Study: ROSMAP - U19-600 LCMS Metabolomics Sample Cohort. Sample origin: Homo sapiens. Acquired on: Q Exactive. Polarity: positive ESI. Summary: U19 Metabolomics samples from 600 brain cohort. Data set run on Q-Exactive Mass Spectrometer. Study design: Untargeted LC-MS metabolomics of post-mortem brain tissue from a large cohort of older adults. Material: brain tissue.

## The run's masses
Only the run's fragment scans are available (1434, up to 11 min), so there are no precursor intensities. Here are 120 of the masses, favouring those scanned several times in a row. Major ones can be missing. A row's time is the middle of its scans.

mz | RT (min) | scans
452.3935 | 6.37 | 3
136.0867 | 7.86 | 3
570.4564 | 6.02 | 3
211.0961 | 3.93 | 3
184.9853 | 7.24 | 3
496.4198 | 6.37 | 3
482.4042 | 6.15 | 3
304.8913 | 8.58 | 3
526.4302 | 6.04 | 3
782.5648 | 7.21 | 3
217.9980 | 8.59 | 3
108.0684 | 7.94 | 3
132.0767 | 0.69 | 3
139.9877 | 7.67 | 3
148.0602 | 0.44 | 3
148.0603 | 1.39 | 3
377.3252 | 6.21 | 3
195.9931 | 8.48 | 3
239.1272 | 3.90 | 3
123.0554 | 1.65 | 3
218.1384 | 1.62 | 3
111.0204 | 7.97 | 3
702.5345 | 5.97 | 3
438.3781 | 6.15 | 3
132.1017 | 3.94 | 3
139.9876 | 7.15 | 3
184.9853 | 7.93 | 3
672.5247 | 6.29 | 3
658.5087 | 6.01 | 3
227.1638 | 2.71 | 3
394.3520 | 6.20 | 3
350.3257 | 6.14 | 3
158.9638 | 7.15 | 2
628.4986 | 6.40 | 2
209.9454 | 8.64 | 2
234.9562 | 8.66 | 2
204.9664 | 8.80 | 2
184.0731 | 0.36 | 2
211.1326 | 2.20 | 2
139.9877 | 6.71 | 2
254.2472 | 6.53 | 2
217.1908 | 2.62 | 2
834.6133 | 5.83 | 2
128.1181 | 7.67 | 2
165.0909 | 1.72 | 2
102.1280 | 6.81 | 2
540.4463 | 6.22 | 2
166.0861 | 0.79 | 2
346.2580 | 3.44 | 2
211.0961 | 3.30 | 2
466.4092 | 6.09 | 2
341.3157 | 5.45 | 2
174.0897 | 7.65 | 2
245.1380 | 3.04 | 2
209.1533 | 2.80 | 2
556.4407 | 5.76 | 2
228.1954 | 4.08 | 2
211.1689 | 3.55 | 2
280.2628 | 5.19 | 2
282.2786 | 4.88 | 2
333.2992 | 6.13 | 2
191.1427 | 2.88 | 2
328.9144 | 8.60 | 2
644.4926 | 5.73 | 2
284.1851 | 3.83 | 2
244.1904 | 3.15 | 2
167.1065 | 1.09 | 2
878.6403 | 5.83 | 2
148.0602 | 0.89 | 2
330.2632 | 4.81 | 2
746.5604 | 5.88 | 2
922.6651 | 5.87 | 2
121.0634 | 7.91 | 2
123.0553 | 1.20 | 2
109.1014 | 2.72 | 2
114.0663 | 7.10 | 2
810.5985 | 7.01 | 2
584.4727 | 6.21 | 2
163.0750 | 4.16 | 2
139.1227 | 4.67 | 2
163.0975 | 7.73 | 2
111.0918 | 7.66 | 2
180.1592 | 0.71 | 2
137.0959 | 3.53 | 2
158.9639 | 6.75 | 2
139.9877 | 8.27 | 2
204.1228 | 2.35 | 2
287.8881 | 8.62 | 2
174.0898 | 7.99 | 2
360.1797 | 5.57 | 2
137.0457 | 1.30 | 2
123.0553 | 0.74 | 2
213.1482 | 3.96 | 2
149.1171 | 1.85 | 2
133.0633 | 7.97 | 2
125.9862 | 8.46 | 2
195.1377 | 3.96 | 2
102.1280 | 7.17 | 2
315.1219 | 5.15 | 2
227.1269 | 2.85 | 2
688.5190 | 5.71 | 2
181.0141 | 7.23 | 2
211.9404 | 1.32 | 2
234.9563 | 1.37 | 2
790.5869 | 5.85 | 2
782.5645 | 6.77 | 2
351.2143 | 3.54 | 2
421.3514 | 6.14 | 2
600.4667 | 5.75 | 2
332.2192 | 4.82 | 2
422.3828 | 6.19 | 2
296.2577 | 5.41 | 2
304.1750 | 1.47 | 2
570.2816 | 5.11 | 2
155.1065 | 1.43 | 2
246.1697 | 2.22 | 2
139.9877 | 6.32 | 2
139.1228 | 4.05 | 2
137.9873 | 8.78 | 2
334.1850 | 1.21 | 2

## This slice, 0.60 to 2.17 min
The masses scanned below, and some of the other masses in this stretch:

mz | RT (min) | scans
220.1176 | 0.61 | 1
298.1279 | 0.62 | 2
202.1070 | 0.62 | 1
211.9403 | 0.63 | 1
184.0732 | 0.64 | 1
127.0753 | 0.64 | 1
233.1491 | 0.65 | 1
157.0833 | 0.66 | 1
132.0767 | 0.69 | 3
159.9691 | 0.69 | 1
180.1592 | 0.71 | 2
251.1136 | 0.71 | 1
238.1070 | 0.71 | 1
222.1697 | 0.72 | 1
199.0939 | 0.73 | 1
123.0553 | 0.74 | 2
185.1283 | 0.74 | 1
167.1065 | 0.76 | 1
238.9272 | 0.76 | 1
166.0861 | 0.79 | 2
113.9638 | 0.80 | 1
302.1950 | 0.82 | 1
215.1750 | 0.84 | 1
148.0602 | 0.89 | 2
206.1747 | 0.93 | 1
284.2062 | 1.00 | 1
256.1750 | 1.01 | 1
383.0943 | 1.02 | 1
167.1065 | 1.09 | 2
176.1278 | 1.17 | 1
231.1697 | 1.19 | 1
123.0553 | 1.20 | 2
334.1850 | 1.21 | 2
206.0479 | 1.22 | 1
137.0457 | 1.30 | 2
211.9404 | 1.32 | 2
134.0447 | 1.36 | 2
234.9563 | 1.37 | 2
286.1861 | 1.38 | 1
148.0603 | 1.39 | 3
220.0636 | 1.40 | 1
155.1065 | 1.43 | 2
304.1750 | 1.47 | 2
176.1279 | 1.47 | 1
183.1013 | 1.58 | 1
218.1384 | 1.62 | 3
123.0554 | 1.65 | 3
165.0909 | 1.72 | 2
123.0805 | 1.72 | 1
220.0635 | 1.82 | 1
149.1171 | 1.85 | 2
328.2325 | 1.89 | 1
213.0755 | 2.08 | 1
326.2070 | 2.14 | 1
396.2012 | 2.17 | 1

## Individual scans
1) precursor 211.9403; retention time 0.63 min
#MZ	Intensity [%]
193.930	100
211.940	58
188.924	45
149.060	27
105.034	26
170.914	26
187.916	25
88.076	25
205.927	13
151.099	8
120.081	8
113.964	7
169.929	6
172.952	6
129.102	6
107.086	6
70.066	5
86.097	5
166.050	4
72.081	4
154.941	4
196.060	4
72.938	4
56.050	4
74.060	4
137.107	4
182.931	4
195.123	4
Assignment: Likely inorganic or metal-containing ion.

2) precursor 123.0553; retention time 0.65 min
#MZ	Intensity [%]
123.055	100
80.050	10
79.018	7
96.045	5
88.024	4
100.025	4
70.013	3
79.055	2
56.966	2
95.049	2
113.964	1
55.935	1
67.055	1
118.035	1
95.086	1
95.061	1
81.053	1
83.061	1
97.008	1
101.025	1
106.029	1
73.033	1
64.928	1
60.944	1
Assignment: [M+H]+ of C6H6N2O, probably Nicotinamide, NC(=O)c1cccnc1. Likely class: Pyridines and derivatives.
Peaks:
123.055 C6H7N2O+ (precursor)
106.029 C6H4NO+ loss of NH3
96.045 C5H6NO+ loss of HCN
95.061 C5H7N2+ loss of CO
80.050 C5H6N+ loss of HNCO
79.018 C5H3O+ loss of CH4N2
67.055 C5H7+ loss of CN2O
Possible structures for C6H6N2O [M+H]+ (probability):
Nicotinamide, NC(=O)c1cccnc1, p=0.85
none of these, p=0.15

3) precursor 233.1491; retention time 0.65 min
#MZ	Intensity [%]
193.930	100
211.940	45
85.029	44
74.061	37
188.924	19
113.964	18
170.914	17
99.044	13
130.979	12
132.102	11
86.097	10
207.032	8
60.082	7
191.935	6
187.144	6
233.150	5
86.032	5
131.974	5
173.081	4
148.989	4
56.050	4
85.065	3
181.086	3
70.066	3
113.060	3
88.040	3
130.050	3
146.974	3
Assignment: Ion C10H21N2O4+, likely [M+H]+ of C10H20N2O4; structure open. Some main peaks are unassigned, so the spectrum may be mixed.

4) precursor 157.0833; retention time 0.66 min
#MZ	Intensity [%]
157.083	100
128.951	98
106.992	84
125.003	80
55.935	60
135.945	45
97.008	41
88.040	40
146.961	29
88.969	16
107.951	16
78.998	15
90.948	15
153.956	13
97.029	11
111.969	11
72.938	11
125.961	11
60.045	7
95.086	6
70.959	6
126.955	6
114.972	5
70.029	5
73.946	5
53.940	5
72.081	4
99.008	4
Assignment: Ion formula probably C6H14NaO3+. This ion alone may not settle the call. Some main peaks are unassigned, so the spectrum may be mixed.

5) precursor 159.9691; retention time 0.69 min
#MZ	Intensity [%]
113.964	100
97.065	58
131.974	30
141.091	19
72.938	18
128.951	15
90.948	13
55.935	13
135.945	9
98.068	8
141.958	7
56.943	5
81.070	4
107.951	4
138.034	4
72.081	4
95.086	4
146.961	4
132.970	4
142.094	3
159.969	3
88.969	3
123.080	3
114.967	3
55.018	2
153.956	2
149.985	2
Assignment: Likely inorganic or metal-containing ion.

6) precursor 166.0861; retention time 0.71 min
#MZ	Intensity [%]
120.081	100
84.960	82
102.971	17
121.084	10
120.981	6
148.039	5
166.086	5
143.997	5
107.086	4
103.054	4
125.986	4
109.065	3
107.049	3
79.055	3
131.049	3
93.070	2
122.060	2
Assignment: [M+H]+ of C9H11NO2, probably Phenylalanine, NC(Cc1ccccc1)C(=O)O. Some main peaks are unassigned, so the spectrum may be mixed.

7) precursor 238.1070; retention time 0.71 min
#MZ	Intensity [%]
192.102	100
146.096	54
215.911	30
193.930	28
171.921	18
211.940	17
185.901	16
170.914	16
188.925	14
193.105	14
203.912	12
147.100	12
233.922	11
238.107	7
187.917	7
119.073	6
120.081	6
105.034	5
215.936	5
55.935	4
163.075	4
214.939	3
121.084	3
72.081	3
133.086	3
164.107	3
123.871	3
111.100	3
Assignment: Tentatively 1-carboxyethylphenylalanine, CC(NC(Cc1ccccc1)C(=O)O)C(=O)O (C12H15NO4, [M+H]+). Some main peaks are unassigned, so the spectrum may be mixed.

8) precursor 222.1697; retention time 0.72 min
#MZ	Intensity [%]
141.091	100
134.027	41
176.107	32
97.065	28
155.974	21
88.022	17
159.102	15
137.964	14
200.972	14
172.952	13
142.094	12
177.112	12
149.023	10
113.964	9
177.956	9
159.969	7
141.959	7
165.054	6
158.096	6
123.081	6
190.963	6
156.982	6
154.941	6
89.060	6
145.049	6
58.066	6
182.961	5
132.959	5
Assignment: Ion C10H24NO4+, likely [M+NH4]+ of C10H20O4; structure open. Some main peaks are unassigned, so the spectrum may be mixed.

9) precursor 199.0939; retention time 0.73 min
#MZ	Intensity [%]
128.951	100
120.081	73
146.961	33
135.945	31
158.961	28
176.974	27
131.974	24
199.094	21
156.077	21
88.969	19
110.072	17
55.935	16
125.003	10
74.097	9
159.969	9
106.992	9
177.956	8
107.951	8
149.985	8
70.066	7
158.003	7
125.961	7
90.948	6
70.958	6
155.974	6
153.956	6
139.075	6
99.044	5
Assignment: By mass alone: 156.077 C6H10N3O2+, 120.081 C8H10N+, 110.072 C5H8N3+. Possible markers: 120.081 (phenylalanine immonium), 110.072 (histidine immonium).

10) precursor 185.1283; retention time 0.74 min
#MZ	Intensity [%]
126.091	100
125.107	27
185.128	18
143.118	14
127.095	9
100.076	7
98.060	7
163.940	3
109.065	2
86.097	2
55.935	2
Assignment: Ion C9H17N2O2+, likely [M+H]+ of C9H16N2O2; structure open.
Peaks:
185.128 C9H17N2O2+ (precursor)
143.118 C7H15N2O+ loss of C2H2O
126.091 C7H12NO+ loss of C2H5NO
125.107 C7H13N2+ loss of C2H4O2
100.076 C5H10NO+ loss of C4H7NO
98.060 C5H8NO+ loss of C4H9NO
Possible structures for C9H16N2O2 [M+H]+ (probability):
N-[3-(2-oxopyrrolidin-1-yl)propyl]acetamide, CC(=O)NCCCN1CCCC1=O, p=0.44
none of these, p=0.56

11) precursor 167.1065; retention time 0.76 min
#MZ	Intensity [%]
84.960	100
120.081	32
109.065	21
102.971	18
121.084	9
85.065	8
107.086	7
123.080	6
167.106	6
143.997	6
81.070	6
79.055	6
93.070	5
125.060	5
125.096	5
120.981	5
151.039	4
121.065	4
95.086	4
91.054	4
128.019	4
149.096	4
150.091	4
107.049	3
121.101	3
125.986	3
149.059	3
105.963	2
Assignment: By mass alone: 123.080 C8H11O+, 120.081 C8H10N+, 109.065 C7H9O+, 107.086 C8H11+, 93.070 C7H9+, 85.065 C5H9O+, 81.070 C6H9+, 79.055 C6H7+. Possible markers: 120.081 (phenylalanine immonium).

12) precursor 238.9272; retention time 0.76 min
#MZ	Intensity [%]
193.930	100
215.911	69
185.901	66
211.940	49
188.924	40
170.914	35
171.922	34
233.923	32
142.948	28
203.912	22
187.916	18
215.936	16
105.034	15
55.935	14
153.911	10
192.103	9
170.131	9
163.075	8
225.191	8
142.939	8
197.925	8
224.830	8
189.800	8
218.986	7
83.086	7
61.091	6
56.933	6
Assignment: Likely inorganic or metal-containing ion.

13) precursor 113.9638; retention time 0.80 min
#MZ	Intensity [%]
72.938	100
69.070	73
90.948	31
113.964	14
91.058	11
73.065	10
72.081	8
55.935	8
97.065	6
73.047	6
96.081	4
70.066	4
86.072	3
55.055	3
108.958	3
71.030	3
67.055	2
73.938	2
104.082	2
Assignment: Reads as iron adduct ion (FeC2H4NO+). A better scan would help confirm this.

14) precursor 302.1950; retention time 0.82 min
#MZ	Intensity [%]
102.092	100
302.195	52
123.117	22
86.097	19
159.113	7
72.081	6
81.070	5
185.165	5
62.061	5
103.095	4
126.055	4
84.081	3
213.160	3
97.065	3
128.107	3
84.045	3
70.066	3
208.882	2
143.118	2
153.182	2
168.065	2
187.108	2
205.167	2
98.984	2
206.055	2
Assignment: Ion formula probably C15H28NO5+.
Peaks:
302.195 C15H28NO5+ (precursor)
123.117 C9H15+
102.092 C5H12NO+
86.097 C5H12N+
81.070 C6H9+
72.081 C4H10N+
62.061 C2H8NO+
Possible structures for C15H27NO5 [M+H]+ (probability):
CC1(C)CC(OC(=O)CCC(=O)O)CC(C)(C)N1CCO, p=0.18
CCON1C(C)(C)CC(OC(=O)CCC(=O)O)CC1(C)C, p=0.05
none of these, p=0.77

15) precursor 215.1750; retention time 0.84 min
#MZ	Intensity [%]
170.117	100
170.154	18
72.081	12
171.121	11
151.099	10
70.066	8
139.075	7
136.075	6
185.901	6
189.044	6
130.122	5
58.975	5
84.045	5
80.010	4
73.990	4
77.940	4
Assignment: Ion C11H23N2O2+, likely [M+H]+ of C11H22N2O2; structure open.
Peaks:
170.154 C10H20NO+ loss of CH3NO
170.117 C9H16NO2+ loss of C2H7N
151.099 C9H13NO+•
130.122 C7H16NO+ loss of C4H7NO
84.045 C4H6NO+
72.081 C4H10N+
70.066 C4H8N+

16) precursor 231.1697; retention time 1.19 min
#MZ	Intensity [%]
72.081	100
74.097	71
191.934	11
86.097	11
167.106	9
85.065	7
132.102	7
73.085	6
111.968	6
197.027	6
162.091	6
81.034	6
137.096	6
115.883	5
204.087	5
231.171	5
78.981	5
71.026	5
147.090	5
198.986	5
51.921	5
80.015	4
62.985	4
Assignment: Ion C11H23N2O3+, likely [M+H]+ of C11H22N2O3; structure open. Likely class: Carboxylic acids and derivatives.
Peaks:
231.171 C11H23N2O3+ (precursor)
167.106 C10H15O2+
137.096 C9H13O+
132.102 C6H14NO2+ loss of C5H9NO
86.097 C5H12N+
85.065 C5H9O+
81.034 C5H5O+
74.097 C4H12N+
72.081 C4H10N+

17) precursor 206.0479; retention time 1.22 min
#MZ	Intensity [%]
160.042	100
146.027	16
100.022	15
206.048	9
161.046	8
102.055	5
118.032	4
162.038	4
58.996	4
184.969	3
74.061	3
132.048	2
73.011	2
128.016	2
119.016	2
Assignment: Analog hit: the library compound | CC(NC(CCS)C(=O)O)C(=O)O | [M+H]+ | delta -2.0157 | -H2. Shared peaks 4, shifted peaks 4. That gives C7H11NO4S ([M+H]+). The formula is firmer than the structure.
Peaks:
206.048 C7H12NO4S+ (precursor)
160.042 C6H10NO2S+ loss of CH2O2
146.027 C5H8NO2S+ loss of C2H4O2
119.016 C4H7O2S+ loss of C3H5NO2
102.055 C4H8NO2+
100.022 C4H6NS+
58.996 C2H3S+

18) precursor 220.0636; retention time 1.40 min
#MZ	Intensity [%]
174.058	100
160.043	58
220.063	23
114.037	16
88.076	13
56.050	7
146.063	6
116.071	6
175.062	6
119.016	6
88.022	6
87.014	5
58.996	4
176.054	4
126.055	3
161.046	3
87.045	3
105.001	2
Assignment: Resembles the [M+H]+ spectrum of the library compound (CC(NC(CCS)C(=O)O)C(=O)O, m/z 208.0638); the precursor differs by +C. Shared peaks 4, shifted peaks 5. That gives C8H13NO4S ([M+H]+). The formula is firmer than the structure.
Peaks:
220.063 C8H14NO4S+ (precursor)
174.058 C7H12NO2S+ loss of CH2O2
160.043 C6H10NO2S+ loss of C2H4O2
119.016 C4H7O2S+
116.071 C5H10NO2+
114.037 C5H8NS+
105.001 C3H5O2S+
88.022 C3H6NS+
58.996 C2H3S+

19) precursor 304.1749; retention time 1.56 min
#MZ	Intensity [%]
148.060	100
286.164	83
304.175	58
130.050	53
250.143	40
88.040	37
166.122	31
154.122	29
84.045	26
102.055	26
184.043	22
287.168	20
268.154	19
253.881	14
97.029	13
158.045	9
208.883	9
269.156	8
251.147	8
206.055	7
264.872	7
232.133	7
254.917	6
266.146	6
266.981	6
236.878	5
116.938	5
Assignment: Ion C14H26NO6+, likely [M+H]+ of C14H25NO6; structure open.
Peaks:
304.175 C14H26NO6+ (precursor)
286.164 C14H24NO5+ loss of H2O
268.154 C14H22NO4+ loss of 2 H2O
250.143 C14H20NO3+ loss of 3 H2O
232.133 C14H18NO2+
166.122 C10H16NO+
158.045 C6H8NO4+
154.122 C9H16NO+
148.060 C5H10NO4+
130.050 C5H8NO3+
102.055 C4H8NO2+
97.029 C5H5O2+
88.040 C3H6NO2+
84.045 C4H6NO+

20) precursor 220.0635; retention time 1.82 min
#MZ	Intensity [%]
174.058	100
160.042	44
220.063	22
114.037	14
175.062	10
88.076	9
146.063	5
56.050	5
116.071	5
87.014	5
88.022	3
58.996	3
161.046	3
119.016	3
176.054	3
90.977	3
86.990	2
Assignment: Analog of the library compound (CC(NC(CCS)C(=O)O)C(=O)O); mass difference +12.0000, +C. 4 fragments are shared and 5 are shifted. Formula C8H13NO4S, [M+H]+. The link is tentative.
Peaks:
220.063 C8H14NO4S+ (precursor)
174.058 C7H12NO2S+ loss of CH2O2
160.042 C6H10NO2S+ loss of C2H4O2
119.016 C4H7O2S+
116.071 C5H10NO2+
114.037 C5H8NS+
88.022 C3H6NS+
86.990 C3H3OS+
58.996 C2H3S+

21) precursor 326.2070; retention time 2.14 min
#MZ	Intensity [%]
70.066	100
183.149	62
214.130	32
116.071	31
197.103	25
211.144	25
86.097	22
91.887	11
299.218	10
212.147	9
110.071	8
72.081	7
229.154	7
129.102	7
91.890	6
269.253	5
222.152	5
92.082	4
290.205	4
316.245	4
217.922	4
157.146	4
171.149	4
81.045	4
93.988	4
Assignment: Ion C16H28N3O4+, likely [M+H]+ of C16H27N3O4; structure open. Likely class: Carboxylic acids and derivatives.
Peaks:
229.154 C11H21N2O3+ loss of C5H7NO
211.144 C11H19N2O2+
183.149 C10H19N2O+
171.149 C9H19N2O+
129.102 C6H13N2O+
116.071 C5H10NO2+
110.071 C5H8N3+
86.097 C5H12N+
81.045 C4H5N2+
72.081 C4H10N+
70.066 C4H8N+
Possible structures for C16H27N3O4 [M+H]+ (probability):
Pro-Leu-Pro, CC(C)CC(NC(=O)C1CCCN1)C(=O)N1CCCC1C(=O)O, p=0.21
Pro-Ile-Pro, CCC(C)C(NC(=O)C1CCCN1)C(=O)N1CCCC1C(=O)O, p=0.18
none of these, p=0.61

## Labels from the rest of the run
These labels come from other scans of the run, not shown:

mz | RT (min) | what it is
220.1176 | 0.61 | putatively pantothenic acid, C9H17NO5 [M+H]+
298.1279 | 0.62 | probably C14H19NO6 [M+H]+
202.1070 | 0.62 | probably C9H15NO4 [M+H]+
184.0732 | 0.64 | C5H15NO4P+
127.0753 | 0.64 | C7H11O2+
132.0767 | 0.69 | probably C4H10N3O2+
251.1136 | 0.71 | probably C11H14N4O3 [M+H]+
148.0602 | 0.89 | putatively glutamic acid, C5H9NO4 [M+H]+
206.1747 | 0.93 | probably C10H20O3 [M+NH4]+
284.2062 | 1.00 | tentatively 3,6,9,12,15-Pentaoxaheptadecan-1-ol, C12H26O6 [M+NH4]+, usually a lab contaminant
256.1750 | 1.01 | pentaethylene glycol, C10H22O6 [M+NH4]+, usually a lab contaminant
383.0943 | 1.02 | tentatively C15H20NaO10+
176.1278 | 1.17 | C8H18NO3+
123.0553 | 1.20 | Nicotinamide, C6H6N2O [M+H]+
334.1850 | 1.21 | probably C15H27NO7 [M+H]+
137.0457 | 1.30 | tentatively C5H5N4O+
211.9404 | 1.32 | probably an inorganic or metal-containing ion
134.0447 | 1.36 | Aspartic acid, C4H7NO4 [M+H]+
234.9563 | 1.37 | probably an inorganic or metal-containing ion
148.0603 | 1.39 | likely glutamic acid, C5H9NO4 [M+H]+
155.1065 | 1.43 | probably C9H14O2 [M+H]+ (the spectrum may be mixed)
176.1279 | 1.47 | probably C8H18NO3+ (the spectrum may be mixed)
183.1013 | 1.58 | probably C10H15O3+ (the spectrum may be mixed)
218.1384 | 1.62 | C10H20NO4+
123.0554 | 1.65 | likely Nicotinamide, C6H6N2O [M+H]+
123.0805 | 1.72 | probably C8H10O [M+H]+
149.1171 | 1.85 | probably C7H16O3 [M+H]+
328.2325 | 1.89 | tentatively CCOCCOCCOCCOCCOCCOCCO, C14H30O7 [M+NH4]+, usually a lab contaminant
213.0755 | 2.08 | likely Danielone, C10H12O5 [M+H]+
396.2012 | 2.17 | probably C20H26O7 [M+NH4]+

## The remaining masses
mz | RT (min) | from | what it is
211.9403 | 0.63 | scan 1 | probably an inorganic or metal-containing ion
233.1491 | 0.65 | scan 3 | probably C10H20N2O4 [M+H]+ (the spectrum may be mixed)
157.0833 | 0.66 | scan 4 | tentatively C6H14NaO3+ (the spectrum may be mixed)
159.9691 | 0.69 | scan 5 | probably an inorganic or metal-containing ion
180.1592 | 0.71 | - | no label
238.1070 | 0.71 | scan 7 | tentatively 1-carboxyethylphenylalanine, C12H15NO4 [M+H]+ (the spectrum may be mixed)
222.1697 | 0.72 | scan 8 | probably C10H20O4 [M+NH4]+ (the spectrum may be mixed)
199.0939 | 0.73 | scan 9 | no label
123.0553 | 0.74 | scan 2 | likely Nicotinamide, C6H6N2O [M+H]+
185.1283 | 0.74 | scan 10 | probably C9H16N2O2 [M+H]+
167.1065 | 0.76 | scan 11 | no label
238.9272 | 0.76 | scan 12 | probably an inorganic or metal-containing ion
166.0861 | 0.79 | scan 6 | likely Phenylalanine, C9H11NO2 [M+H]+ (the spectrum may be mixed)
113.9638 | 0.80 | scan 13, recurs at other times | probably an iron adduct ion (perhaps background, or a peak's tail)
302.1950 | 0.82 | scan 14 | tentatively C15H28NO5+
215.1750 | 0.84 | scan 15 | probably C11H22N2O2 [M+H]+
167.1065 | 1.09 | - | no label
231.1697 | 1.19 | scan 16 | probably C11H22N2O3 [M+H]+
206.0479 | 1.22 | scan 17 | probably C7H11NO4S [M+H]+
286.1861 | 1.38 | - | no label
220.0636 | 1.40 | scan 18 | probably C8H13NO4S [M+H]+
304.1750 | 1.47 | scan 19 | probably C14H25NO6 [M+H]+
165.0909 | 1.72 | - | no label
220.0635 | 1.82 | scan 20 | probably C8H13NO4S [M+H]+
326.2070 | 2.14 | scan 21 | probably C16H27N3O4 [M+H]+